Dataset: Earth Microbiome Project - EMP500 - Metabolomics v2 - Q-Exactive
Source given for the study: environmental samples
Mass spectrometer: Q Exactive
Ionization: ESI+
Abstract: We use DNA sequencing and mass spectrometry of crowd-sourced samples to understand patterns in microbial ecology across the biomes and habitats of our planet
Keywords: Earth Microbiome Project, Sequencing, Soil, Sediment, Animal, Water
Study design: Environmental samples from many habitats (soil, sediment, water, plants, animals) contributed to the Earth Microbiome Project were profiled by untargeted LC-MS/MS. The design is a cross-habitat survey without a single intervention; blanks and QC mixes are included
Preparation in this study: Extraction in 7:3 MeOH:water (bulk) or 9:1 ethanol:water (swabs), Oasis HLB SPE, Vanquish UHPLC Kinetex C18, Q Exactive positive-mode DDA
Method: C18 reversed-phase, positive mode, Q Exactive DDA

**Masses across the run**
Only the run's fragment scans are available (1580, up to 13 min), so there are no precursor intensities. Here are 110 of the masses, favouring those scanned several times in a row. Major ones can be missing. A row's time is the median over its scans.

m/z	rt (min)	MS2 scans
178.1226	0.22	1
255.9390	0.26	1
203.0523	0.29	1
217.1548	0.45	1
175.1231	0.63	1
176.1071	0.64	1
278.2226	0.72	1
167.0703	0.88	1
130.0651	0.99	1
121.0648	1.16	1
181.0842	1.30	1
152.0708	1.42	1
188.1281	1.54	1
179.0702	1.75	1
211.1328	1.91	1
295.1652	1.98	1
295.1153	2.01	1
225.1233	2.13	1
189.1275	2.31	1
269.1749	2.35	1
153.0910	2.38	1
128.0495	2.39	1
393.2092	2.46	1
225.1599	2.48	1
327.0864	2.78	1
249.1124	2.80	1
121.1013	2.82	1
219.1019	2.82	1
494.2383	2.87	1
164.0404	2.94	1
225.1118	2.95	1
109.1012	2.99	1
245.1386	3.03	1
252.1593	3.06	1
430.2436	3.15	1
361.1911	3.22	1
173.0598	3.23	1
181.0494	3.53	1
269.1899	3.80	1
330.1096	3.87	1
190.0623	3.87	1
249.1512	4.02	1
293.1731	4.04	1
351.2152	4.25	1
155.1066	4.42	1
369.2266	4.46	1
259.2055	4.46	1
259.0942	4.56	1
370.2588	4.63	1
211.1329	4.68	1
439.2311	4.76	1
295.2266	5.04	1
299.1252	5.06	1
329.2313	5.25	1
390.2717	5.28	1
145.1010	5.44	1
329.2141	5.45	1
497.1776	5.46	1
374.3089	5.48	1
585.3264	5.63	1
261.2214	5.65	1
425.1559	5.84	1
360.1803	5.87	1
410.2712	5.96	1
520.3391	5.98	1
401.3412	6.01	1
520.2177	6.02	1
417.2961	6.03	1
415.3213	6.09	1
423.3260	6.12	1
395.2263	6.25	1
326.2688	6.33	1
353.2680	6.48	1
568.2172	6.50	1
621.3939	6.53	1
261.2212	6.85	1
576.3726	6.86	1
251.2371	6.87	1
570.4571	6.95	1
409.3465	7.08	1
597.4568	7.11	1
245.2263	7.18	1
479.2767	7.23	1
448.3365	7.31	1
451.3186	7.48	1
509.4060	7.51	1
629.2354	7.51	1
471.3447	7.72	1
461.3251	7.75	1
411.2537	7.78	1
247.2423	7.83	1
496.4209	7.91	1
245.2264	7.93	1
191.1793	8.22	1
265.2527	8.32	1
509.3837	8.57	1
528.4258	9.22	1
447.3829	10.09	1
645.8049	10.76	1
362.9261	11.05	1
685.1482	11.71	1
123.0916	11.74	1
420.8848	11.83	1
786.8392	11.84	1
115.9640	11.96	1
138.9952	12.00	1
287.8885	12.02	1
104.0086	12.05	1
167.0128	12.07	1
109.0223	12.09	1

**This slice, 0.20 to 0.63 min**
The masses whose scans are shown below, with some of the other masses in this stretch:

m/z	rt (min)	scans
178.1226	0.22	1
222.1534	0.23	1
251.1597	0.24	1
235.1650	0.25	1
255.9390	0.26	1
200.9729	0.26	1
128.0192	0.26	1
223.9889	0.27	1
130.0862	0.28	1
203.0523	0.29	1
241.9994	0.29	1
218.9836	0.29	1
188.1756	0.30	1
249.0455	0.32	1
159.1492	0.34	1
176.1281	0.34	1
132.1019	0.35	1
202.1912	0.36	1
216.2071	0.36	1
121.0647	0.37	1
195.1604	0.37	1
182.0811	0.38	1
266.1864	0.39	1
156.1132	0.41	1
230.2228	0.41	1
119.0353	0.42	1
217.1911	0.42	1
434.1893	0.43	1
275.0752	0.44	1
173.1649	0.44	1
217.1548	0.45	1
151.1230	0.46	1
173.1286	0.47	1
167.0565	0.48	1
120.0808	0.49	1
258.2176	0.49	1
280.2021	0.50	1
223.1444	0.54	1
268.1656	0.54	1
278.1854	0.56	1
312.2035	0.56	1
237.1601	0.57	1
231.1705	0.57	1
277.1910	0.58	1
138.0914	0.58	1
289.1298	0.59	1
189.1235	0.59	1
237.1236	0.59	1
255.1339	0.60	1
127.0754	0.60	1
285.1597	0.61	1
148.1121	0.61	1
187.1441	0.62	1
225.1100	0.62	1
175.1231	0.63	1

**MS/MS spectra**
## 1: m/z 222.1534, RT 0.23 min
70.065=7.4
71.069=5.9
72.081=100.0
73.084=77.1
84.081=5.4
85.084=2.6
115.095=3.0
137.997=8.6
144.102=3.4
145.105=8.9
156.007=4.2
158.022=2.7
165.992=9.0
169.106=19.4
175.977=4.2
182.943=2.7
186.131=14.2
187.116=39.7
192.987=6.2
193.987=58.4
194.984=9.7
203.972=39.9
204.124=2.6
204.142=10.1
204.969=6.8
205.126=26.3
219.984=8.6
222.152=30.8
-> The ion is C9H21N2O4+. The selected precursor is its M+1 isotope peak.

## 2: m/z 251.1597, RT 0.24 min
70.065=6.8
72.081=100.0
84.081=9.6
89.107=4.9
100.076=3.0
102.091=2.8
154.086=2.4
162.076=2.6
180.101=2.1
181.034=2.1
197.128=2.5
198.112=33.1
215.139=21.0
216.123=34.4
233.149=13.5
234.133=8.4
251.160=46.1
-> Likely formula C10H22N2O5 ([M+H]+, ion C10H23N2O5+). Class: Organooxygen compounds.
Assigned peaks: 251.160 C10H23N2O5+ (precursor); 234.133 C10H20NO5+ (loss of NH3); 233.149 C10H21N2O4+ (loss of H2O); 216.123 C10H18NO4+ (loss of H2O + NH3); 215.139 C10H19N2O3+ (loss of 2 H2O); 198.112 C10H16NO3+ (loss of 2 H2O + NH3); 89.107 C4H13N2+ (loss of C6H10O5); 84.081 C5H10N+ (loss of C5H13NO5); 72.081 C4H10N+ (loss of C6H13NO5); 70.065 C4H8N+ (loss of C6H15NO5)
Ranked candidates for C10H22N2O5 [M+H]+: NCCCCNCC(=O)C(O)C(O)C(O)CO (in silico): 0.05; NCCCCNC1C(O)OC(CO)C(O)C1O (in silico): 0.04; NCCCCNCC1(O)OC(CO)C(O)C1O (in silico): 0.04; NCCCCNC(C=O)C(O)C(O)C(O)CO (in silico): 0.03; not listed: 0.84

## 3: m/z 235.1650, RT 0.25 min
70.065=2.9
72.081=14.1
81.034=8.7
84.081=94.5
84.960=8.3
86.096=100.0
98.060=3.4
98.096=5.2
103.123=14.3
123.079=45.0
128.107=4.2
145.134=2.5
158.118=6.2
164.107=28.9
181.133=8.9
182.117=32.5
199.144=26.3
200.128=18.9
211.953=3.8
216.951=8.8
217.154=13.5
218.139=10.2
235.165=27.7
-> Likely formula C10H22N2O4 ([M+H]+, ion C10H23N2O4+). Class: Organooxygen compounds.
Assigned peaks: 235.165 C10H23N2O4+ (precursor); 218.139 C10H20NO4+ (loss of NH3); 217.154 C10H21N2O3+ (loss of H2O); 200.128 C10H18NO3+ (loss of H2O + NH3); 199.144 C10H19N2O2+ (loss of 2 H2O); 182.117 C10H16NO2+ (loss of 2 H2O + NH3); 181.133 C10H17N2O+ (loss of 3 H2O); 164.107 C10H14NO+; 158.118 C8H16NO2+ (loss of C2H7NO2); 128.107 C7H14NO+ (loss of C3H9NO3); 103.123 C5H15N2+ (loss of C5H8O4); 98.096 C6H12N+ (loss of C4H11NO4); 86.096 C5H12N+ (loss of C5H11NO4); 84.081 C5H10N+ (loss of C5H13NO4); 81.034 C5H5O+; 72.081 C4H10N+ (loss of C6H13NO4)
Ranked candidates for C10H22N2O4 [M+H]+: 1-(5-aminopentylamino)-3,4,5-trihydroxypentan-2-one, NCCCCCNCC(=O)C(O)C(O)CO: 0.39; NCCCCCNCC1OC(O)C(O)C1O (in silico): 0.03; not listed: 0.58

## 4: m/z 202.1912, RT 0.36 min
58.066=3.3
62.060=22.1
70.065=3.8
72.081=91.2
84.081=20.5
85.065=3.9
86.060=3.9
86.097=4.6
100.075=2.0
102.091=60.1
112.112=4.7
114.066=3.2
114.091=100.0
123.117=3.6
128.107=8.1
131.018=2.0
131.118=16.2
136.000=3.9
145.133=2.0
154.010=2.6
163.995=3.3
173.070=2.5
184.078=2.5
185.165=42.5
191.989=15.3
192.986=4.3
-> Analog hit: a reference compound | CCCC(=O)NCCCCNCCCN | [M+H]+ | delta -14.0157 | -CH2. So [M+H]+ of C10H23N3O. The link is tentative.
Assigned peaks: 185.165 C10H21N2O+ (loss of NH3); 145.133 C7H17N2O+ (loss of C3H7N); 131.118 C6H15N2O+ (loss of C4H9N); 128.107 C7H14NO+ (loss of C3H10N2); 114.091 C6H12NO+ (loss of C4H12N2); 112.112 C7H14N+ (loss of C3H10N2O); 100.075 C5H10NO+ (loss of C5H14N2); 86.060 C4H8NO+ (loss of C6H16N2); 84.081 C5H10N+ (loss of C5H14N2O); 72.081 C4H10N+ (loss of C6H14N2O); 70.065 C4H8N+ (loss of C6H16N2O); 58.066 C3H8N+ (loss of C7H16N2O)

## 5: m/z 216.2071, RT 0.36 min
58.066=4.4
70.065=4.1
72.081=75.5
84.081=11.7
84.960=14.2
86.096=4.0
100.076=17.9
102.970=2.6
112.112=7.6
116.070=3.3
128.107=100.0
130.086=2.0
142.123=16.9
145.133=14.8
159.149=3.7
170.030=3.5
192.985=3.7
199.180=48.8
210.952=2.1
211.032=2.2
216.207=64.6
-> Likely formula C11H25N3O ([M+H]+, ion C11H26N3O+). Class: Carboximidic acids and derivatives.
Assigned peaks: 216.207 C11H26N3O+ (precursor); 199.180 C11H23N2O+ (loss of NH3); 145.133 C7H17N2O+ (loss of C4H9N); 142.123 C8H16NO+ (loss of C3H10N2); 128.107 C7H14NO+ (loss of C4H12N2); 112.112 C7H14N+ (loss of C4H12N2O); 100.076 C5H10NO+ (loss of C6H16N2); 84.081 C5H10N+ (loss of C6H16N2O); 72.081 C4H10N+ (loss of C7H16N2O); 70.065 C4H8N+ (loss of C7H18N2O); 58.066 C3H8N+ (loss of C8H18N2O)
Ranked candidates for C11H25N3O [M+H]+: CCCC(=O)NCCCNCCCCN (in silico): 0.11; N-[3-(4-aminobutylamino)propyl]-2-methylpropanamide, CC(C)C(=O)NCCCNCCCCN (in silico): 0.04; not listed: 0.85

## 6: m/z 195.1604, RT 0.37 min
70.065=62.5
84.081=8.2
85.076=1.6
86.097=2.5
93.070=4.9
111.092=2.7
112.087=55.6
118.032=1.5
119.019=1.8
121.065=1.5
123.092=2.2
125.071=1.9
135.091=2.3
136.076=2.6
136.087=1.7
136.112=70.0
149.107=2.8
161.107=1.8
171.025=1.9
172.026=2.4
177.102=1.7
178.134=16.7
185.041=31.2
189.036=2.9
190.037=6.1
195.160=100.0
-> Likely formula C10H18N4 ([M+H]+, ion C10H19N4+).
Assigned peaks: 195.160 C10H19N4+ (precursor); 178.134 C10H16N3+ (loss of NH3); 136.112 C9H14N+ (loss of CH5N3); 112.087 C5H10N3+ (loss of C5H9N); 93.070 C7H9+ (loss of C3H10N4); 84.081 C5H10N+ (loss of C5H9N3); 70.065 C4H8N+ (loss of C6H11N3)

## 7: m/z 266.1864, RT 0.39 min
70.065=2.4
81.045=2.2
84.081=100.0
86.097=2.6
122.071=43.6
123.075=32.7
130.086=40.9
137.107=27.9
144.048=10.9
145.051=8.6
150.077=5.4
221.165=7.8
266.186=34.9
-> The ion is C14H24N3O2+. Class: Carboxylic acids and derivatives.
Assigned peaks: 266.186 C14H24N3O2+ (precursor); 221.165 C13H21N2O+ (loss of CH3NO); 137.107 C8H13N2+ (loss of C6H11NO2); 130.086 C6H12NO2+ (loss of C8H12N2); 122.071 C6H8N3+ (loss of C8H16O2); 84.081 C5H10N+ (loss of C9H14N2O2)

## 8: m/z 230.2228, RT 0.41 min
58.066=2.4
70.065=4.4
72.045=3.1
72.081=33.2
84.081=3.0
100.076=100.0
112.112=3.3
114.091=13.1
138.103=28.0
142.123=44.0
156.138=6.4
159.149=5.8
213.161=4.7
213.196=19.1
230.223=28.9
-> Likely formula C12H27N3O ([M+H]+, ion C12H28N3O+). Class: Carboximidic acids and derivatives.
Assigned peaks: 230.223 C12H28N3O+ (precursor); 213.196 C12H25N2O+ (loss of NH3); 159.149 C8H19N2O+ (loss of C4H9N); 156.138 C9H18NO+ (loss of C3H10N2); 142.123 C8H16NO+ (loss of C4H12N2); 114.091 C6H12NO+ (loss of C6H16N2); 100.076 C5H10NO+ (loss of C7H18N2); 72.081 C4H10N+ (loss of C8H18N2O); 70.065 C4H8N+ (loss of C8H20N2O)
Ranked candidates for C12H27N3O [M+H]+: CCCCC(=O)NCCCNCCCCN (in silico): 0.11; CC(C)CC(=O)NCCCNCCCCN (in silico): 0.05; not listed: 0.84

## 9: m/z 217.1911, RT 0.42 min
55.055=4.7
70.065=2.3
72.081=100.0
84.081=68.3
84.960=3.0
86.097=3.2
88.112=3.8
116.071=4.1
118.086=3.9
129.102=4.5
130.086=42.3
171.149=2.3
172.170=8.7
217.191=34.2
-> The ion is C11H25N2O2+. Class: Carboxylic acids and derivatives.
Assigned peaks: 217.191 C11H25N2O2+ (precursor); 172.170 C10H22NO+ (loss of CH3NO); 130.086 C6H12NO2+ (loss of C5H13N); 129.102 C6H13N2O+ (loss of C5H12O); 116.071 C5H10NO2+ (loss of C6H15N); 84.081 C5H10N+ (loss of C6H15NO2); 72.081 C4H10N+ (loss of C7H15NO2); 55.055 C4H7+ (loss of C7H18N2O2)

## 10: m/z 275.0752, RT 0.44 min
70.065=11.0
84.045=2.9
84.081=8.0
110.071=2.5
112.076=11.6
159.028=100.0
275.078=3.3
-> Tentatively Deoxyinosine, O=c1[nH]cnc2c1ncn2C1CC(O)C(CO)O1 (C10H12N4O4, [M+Na]+).
Assigned peaks: 275.078 C10H12N4NaO4+ (precursor); 159.028 C5H4N4NaO+ (loss of C5H8O3); 112.076 C6H10NO+ (loss of C4H2N3NaO3); 84.081 C5H10N+ (loss of C5H2N3NaO4); 70.065 C4H8N+
Ranked candidates for C10H12N4O4 [M+Na]+: Deoxyinosine, O=c1[nH]cnc2c1ncn2C1CC(O)C(CO)O1: 0.59; not listed: 0.41

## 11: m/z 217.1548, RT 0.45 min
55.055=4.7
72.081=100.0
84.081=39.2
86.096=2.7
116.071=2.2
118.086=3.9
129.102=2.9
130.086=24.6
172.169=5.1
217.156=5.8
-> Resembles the [M+H]+ spectrum of ValylIsoleucine (CCC(C)C(NC(=O)C(N)C(C)C)C(=O)O, m/z 231.1703); the precursor differs by -CH2. That gives C10H20N2O3 ([M+H]+). The link is tentative.
Assigned peaks: 217.156 C10H21N2O3+ (precursor); 129.102 C6H13N2O+ (loss of C4H8O2); 118.086 C5H12NO2+ (loss of C5H9NO); 116.071 C5H10NO2+ (loss of C5H11NO); 86.096 C5H12N+ (loss of C5H9NO3); 84.081 C5H10N+ (loss of C5H11NO3); 72.081 C4H10N+ (loss of C6H11NO3); 55.055 C4H7+ (loss of C6H14N2O3)

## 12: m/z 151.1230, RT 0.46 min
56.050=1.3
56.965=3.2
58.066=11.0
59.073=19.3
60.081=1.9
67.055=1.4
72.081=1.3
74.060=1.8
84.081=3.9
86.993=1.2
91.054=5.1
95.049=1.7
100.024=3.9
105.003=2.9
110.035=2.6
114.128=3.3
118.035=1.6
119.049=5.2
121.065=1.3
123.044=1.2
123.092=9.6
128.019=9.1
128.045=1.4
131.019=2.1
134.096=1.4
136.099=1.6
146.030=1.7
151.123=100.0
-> The ion is C9H15N2+.
Assigned peaks: 151.123 C9H15N2+ (precursor); 134.096 C9H12N+ (loss of NH3); 123.092 C7H11N2+ (loss of C2H4); 91.054 C7H7+ (loss of C2H8N2); 84.081 C5H10N+ (loss of C4H5N); 72.081 C4H10N+ (loss of C5H5N); 67.055 C5H7+ (loss of C4H8N2); 60.081 C3H10N+ (loss of C6H5N); 58.066 C3H8N+ (loss of C6H7N); 56.050 C3H6N+ (loss of C6H9N)

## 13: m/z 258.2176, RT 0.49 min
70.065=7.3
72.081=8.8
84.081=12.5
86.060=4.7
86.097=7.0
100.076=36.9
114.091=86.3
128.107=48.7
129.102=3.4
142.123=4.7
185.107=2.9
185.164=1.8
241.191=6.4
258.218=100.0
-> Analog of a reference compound (CCCC(=O)NCCCCNCCCN); mass difference +42.0106, +C2H2O. Formula C13H27N3O2, [M+H]+. The link is tentative.
Assigned peaks: 258.218 C13H28N3O2+ (precursor); 241.191 C13H25N2O2+ (loss of NH3); 142.123 C8H16NO+ (loss of C5H12N2O); 128.107 C7H14NO+ (loss of C6H14N2O); 114.091 C6H12NO+ (loss of C7H16N2O); 100.076 C5H10NO+ (loss of C8H18N2O); 84.081 C5H10N+ (loss of C8H18N2O2); 72.081 C4H10N+ (loss of C9H18N2O2); 70.065 C4H8N+ (loss of C9H20N2O2)

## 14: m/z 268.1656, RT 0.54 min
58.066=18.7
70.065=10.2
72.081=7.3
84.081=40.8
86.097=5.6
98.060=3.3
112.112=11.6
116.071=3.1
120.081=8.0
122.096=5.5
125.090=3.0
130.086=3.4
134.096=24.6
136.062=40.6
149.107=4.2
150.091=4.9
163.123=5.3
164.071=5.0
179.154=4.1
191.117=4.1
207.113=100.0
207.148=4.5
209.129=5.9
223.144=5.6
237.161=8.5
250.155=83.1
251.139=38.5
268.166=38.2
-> The ion is C13H22N3O3+.
Assigned peaks: 268.166 C13H22N3O3+ (precursor); 251.139 C13H19N2O3+ (loss of NH3); 250.155 C13H20N3O2+ (loss of H2O); 223.144 C12H19N2O2+ (loss of CH3NO); 209.129 C11H17N2O2+ (loss of C2H5NO); 207.113 C11H15N2O2+ (loss of C2H7NO); 191.117 C11H15N2O+ (loss of C2H7NO2); 179.154 C11H19N2+ (loss of C2H3NO3); 164.071 C9H10NO2+ (loss of C4H12N2O); 163.123 C10H15N2+ (loss of C3H7NO3); 150.091 C9H12NO+ (loss of C4H10N2O2); 149.107 C9H13N2+ (loss of C4H9NO3); 134.096 C9H12N+ (loss of C4H10N2O3); 122.096 C8H12N+ (loss of C5H10N2O3); 120.081 C8H10N+ (loss of C5H12N2O3); 112.112 C7H14N+ (loss of C6H8N2O3); 86.097 C5H12N+ (loss of C8H10N2O3); 84.081 C5H10N+ (loss of C8H12N2O3); 72.081 C4H10N+ (loss of C9H12N2O3); 70.065 C4H8N+ (loss of C9H14N2O3); 58.066 C3H8N+

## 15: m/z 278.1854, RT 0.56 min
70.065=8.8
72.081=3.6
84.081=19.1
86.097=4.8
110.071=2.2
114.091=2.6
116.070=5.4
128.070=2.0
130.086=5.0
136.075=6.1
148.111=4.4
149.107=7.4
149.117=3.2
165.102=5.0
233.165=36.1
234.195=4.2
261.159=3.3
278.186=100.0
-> Likely formula C15H23N3O2 ([M+H]+, ion C15H24N3O2+).
Assigned peaks: 278.186 C15H24N3O2+ (precursor); 261.159 C15H21N2O2+ (loss of NH3); 233.165 C14H21N2O+ (loss of CH3NO); 165.102 C9H13N2O+ (loss of C6H11NO); 149.107 C9H13N2+ (loss of C6H11NO2); 148.111 C10H14N+ (loss of C5H10N2O2); 136.075 C8H10NO+ (loss of C7H14N2O); 130.086 C6H12NO2+ (loss of C9H12N2); 128.070 C6H10NO2+ (loss of C9H14N2); 116.070 C5H10NO2+ (loss of C10H14N2); 114.091 C6H12NO+ (loss of C9H12N2O); 110.071 C5H8N3+ (loss of C10H16O2); 86.097 C5H12N+ (loss of C10H12N2O2); 84.081 C5H10N+ (loss of C10H14N2O2); 72.081 C4H10N+; 70.065 C4H8N+

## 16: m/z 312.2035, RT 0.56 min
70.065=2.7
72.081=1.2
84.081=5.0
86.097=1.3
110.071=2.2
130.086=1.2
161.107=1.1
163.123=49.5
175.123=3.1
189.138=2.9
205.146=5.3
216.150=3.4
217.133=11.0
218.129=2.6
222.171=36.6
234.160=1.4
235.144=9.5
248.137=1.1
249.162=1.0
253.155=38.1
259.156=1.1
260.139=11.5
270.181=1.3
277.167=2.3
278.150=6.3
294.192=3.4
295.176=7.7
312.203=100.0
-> Precursor loses NH3 to 295.176. Candidate ion formulas, none certain: C14H26N5O3+ 0.84. If right, neutral C14H25N5O3, [M+H]+. If C14H26N5O3+: fragment formulas: 295.176 C14H23N4O3+, 294.192 C14H24N5O2+, 253.155 C13H21N2O3+, 235.144 C13H19N2O2+, 222.171 C11H20N5+, 218.129 C12H16N3O+, 217.133 C13H17N2O+, 216.150 C13H18N3+, 189.138 C12H17N2+, 175.123 C11H15N2+, 163.123 C10H15N2+, 110.071 C5H8N3+, 84.081 C5H10N+, 70.065 C4H8N+.

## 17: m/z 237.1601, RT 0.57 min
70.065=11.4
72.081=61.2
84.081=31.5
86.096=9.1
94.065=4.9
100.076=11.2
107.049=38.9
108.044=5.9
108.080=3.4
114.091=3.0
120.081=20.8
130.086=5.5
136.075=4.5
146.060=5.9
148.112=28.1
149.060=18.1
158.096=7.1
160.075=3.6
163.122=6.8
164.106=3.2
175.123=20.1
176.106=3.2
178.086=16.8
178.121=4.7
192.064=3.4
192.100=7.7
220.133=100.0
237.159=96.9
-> [M+H]+ of C13H20N2O2; a weak lead is N-(4-aminobutyl)-3-(4-hydroxyphenyl)propanimidic acid, NCCCCNC(=O)CCc1ccc(O)cc1 or something close to it.
Assigned peaks: 237.159 C13H21N2O2+ (precursor); 220.133 C13H18NO2+ (loss of NH3); 178.086 C10H12NO2+ (loss of C3H9N); 175.123 C11H15N2+ (loss of C2H6O2); 163.122 C10H15N2+ (loss of C3H6O2); 158.096 C11H12N+; 149.060 C9H9O2+ (loss of C4H12N2); 148.112 C10H14N+ (loss of C3H7NO2); 136.075 C8H10NO+ (loss of C5H11NO); 130.086 C6H12NO2+ (loss of C7H9N); 120.081 C8H10N+ (loss of C5H11NO2); 108.044 C6H6NO+ (loss of C7H15NO); 107.049 C7H7O+ (loss of C6H14N2O); 100.076 C5H10NO+ (loss of C8H11NO); 94.065 C6H8N+ (loss of C7H13NO2); 86.096 C5H12N+ (loss of C8H9NO2); 84.081 C5H10N+ (loss of C8H11NO2); 72.081 C4H10N+ (loss of C9H11NO2); 70.065 C4H8N+ (loss of C9H13NO2)
Ranked candidates for C13H20N2O2 [M+H]+: N-(4-aminobutyl)-3-(4-hydroxyphenyl)propanimidic acid, NCCCCNC(=O)CCc1ccc(O)cc1: 0.35; N-(4-aminobutyl)-3-(2-hydroxyphenyl)propanamide, NCCCCNC(=O)CCc1ccccc1O: 0.04; not listed: 0.61

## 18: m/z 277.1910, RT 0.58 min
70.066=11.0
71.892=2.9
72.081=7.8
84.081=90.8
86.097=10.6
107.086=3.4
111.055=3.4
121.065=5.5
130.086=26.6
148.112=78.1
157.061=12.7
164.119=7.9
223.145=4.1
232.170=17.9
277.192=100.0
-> The ion is C16H25N2O2+.
Assigned peaks: 277.192 C16H25N2O2+ (precursor); 232.170 C15H22NO+ (loss of CH3NO); 148.112 C10H14N+ (loss of C6H11NO2); 130.086 C6H12NO2+ (loss of C10H13N); 121.065 C8H9O+ (loss of C8H16N2O); 86.097 C5H12N+ (loss of C11H13NO2); 84.081 C5H10N+ (loss of C11H15NO2); 72.081 C4H10N+; 70.066 C4H8N+

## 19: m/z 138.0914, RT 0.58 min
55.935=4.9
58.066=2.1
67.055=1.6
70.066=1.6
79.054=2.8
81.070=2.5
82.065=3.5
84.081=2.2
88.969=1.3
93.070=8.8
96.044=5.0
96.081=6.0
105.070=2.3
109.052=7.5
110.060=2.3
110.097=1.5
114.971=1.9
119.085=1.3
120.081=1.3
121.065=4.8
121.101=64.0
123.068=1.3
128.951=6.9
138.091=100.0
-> The ion is C8H12NO+.

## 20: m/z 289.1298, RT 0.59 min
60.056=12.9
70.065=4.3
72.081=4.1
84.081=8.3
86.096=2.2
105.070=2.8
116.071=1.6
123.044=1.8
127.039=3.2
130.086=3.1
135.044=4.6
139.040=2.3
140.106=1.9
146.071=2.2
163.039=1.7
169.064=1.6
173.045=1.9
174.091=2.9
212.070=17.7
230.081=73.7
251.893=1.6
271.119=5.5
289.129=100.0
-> Best ion formula, uncertain: C14H17N4O3+.
Assigned peaks: 289.129 C14H17N4O3+ (precursor); 271.119 C14H15N4O2+ (loss of H2O); 230.081 C13H12NO3+ (loss of CH5N3); 212.070 C13H10NO2+ (loss of CH7N3O); 135.044 C8H7O2+ (loss of C6H10N4O); 130.086 C6H12NO2+ (loss of C8H5N3O); 127.039 C6H7O3+ (loss of C8H10N4); 84.081 C5H10N+; 72.081 C4H10N+; 70.065 C4H8N+

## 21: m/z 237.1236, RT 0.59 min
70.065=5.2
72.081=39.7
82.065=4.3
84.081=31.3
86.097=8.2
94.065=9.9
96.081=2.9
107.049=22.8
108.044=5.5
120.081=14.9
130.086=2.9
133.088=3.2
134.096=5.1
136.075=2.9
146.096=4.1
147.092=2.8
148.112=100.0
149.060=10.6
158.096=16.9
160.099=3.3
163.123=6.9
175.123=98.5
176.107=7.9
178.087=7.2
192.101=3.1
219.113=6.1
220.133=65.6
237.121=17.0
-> The ion is C12H17N2O3+.
Assigned peaks: 237.121 C12H17N2O3+ (precursor); 219.113 C12H15N2O2+ (loss of H2O); 178.087 C10H12NO2+ (loss of C2H5NO); 176.107 C11H14NO+ (loss of CH3NO2); 175.123 C11H15N2+ (loss of CH2O3); 163.123 C10H15N2+ (loss of C2H2O3); 158.096 C11H12N+ (loss of CH5NO3); 149.060 C9H9O2+ (loss of C3H8N2O); 148.112 C10H14N+ (loss of C2H3NO3); 146.096 C10H12N+ (loss of C2H5NO3); 134.096 C9H12N+ (loss of C3H5NO3); 120.081 C8H10N+ (loss of C4H7NO3); 108.044 C6H6NO+ (loss of C6H11NO2); 107.049 C7H7O+ (loss of C5H10N2O2); 94.065 C6H8N+ (loss of C6H9NO3); 86.097 C5H12N+ (loss of C7H5NO3); 84.081 C5H10N+ (loss of C7H7NO3); 82.065 C5H8N+ (loss of C7H9NO3); 72.081 C4H10N+ (loss of C8H7NO3); 70.065 C4H8N+ (loss of C8H9NO3)
Ranked candidates for C12H18N2O4 [M+H-H2O]+: pyrraline, NC(CCCCn1c(C=O)ccc1CO)C(=O)O: 0.25; not listed: 0.75

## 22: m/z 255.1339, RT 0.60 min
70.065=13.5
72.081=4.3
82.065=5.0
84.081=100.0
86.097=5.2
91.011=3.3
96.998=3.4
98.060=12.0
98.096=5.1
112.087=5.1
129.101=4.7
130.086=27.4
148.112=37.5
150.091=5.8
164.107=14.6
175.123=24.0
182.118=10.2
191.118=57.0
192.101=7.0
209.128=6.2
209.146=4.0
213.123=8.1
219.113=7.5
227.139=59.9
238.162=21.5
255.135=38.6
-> The ion is C12H19N2O4+. Class: Carboxylic acids and derivatives.
Assigned peaks: 255.135 C12H19N2O4+ (precursor); 227.139 C11H19N2O3+ (loss of CO); 219.113 C12H15N2O2+ (loss of 2 H2O); 213.123 C10H17N2O3+ (loss of C2H2O); 209.128 C11H17N2O2+ (loss of CH2O2); 192.101 C11H14NO2+ (loss of CH5NO2); 191.118 C11H15N2O+ (loss of CH2O2 + H2O); 182.118 C10H16NO2+ (loss of C2H3NO2); 175.123 C11H15N2+ (loss of CH4O4); 164.107 C10H14NO+ (loss of C2H5NO3); 150.091 C9H12NO+ (loss of C3H7NO3); 148.112 C10H14N+ (loss of C2H5NO4); 130.086 C6H12NO2+ (loss of C6H7NO2); 129.101 C6H13N2O+ (loss of C6H6O3); 98.096 C6H12N+ (loss of C6H7NO4); 98.060 C5H8NO+ (loss of C7H11NO3); 86.097 C5H12N+ (loss of C7H7NO4); 84.081 C5H10N+ (loss of C7H9NO4); 82.065 C5H8N+ (loss of C7H11NO4); 72.081 C4H10N+ (loss of C8H9NO4); 70.065 C4H8N+ (loss of C8H11NO4)
Ranked candidates for C12H18N2O4 [M+H]+: Furosine, NC(CCCCNCC(=O)c1ccco1)C(=O)O: 0.06; pyrraline, NC(CCCCn1c(C=O)ccc1CO)C(=O)O: 0.04; not listed: 0.90

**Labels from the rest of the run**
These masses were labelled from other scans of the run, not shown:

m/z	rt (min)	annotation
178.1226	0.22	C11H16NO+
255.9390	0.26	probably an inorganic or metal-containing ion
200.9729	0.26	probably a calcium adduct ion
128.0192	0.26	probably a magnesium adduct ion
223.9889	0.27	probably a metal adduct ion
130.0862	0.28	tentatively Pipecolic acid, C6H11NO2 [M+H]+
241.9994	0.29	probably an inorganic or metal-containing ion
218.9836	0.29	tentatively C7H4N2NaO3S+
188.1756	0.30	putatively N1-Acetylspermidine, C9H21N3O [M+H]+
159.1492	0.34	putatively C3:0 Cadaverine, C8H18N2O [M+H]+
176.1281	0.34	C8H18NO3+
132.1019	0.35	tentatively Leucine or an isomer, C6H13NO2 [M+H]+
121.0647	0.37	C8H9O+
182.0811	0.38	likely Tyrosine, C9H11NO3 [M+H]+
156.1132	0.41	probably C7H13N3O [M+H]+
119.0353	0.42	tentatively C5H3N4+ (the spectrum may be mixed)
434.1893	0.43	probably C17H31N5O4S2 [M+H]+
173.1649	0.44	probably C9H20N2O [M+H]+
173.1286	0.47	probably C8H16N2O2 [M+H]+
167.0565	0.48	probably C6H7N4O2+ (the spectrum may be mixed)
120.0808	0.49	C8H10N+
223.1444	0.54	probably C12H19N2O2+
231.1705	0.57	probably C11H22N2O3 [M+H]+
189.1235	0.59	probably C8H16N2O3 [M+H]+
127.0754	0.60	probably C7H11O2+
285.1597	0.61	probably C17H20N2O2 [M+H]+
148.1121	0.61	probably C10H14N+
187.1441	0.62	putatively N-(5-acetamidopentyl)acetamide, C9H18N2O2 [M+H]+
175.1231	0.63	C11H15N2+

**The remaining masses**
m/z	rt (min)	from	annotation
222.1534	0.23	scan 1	perhaps an isotope peak of C9H21N2O4+
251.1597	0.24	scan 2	probably C10H22N2O5 [M+H]+
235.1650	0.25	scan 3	probably C10H22N2O4 [M+H]+
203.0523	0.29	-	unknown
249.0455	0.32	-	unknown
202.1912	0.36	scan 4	probably C10H23N3O [M+H]+
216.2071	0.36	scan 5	probably C11H25N3O [M+H]+
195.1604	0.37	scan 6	probably C10H18N4 [M+H]+
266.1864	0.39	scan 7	C14H24N3O2+
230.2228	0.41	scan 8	probably C12H27N3O [M+H]+
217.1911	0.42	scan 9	C11H25N2O2+
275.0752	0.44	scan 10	tentatively Deoxyinosine, C10H12N4O4 [M+Na]+
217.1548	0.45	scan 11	probably C10H20N2O3 [M+H]+
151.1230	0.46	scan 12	C9H15N2+
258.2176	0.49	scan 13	probably C13H27N3O2 [M+H]+
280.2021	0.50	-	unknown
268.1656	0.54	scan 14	C13H22N3O3+
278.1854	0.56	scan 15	probably C15H23N3O2 [M+H]+
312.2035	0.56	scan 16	unknown
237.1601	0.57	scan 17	tentatively N-(4-aminobutyl)-3-(4-hydroxyphenyl)propanimidic acid or an isomer, C13H20N2O2 [M+H]+
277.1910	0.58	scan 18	C16H25N2O2+
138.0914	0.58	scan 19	probably C8H12NO+
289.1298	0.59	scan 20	tentatively C14H17N4O3+
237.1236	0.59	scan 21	C12H17N2O3+
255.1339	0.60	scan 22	C12H19N2O4+
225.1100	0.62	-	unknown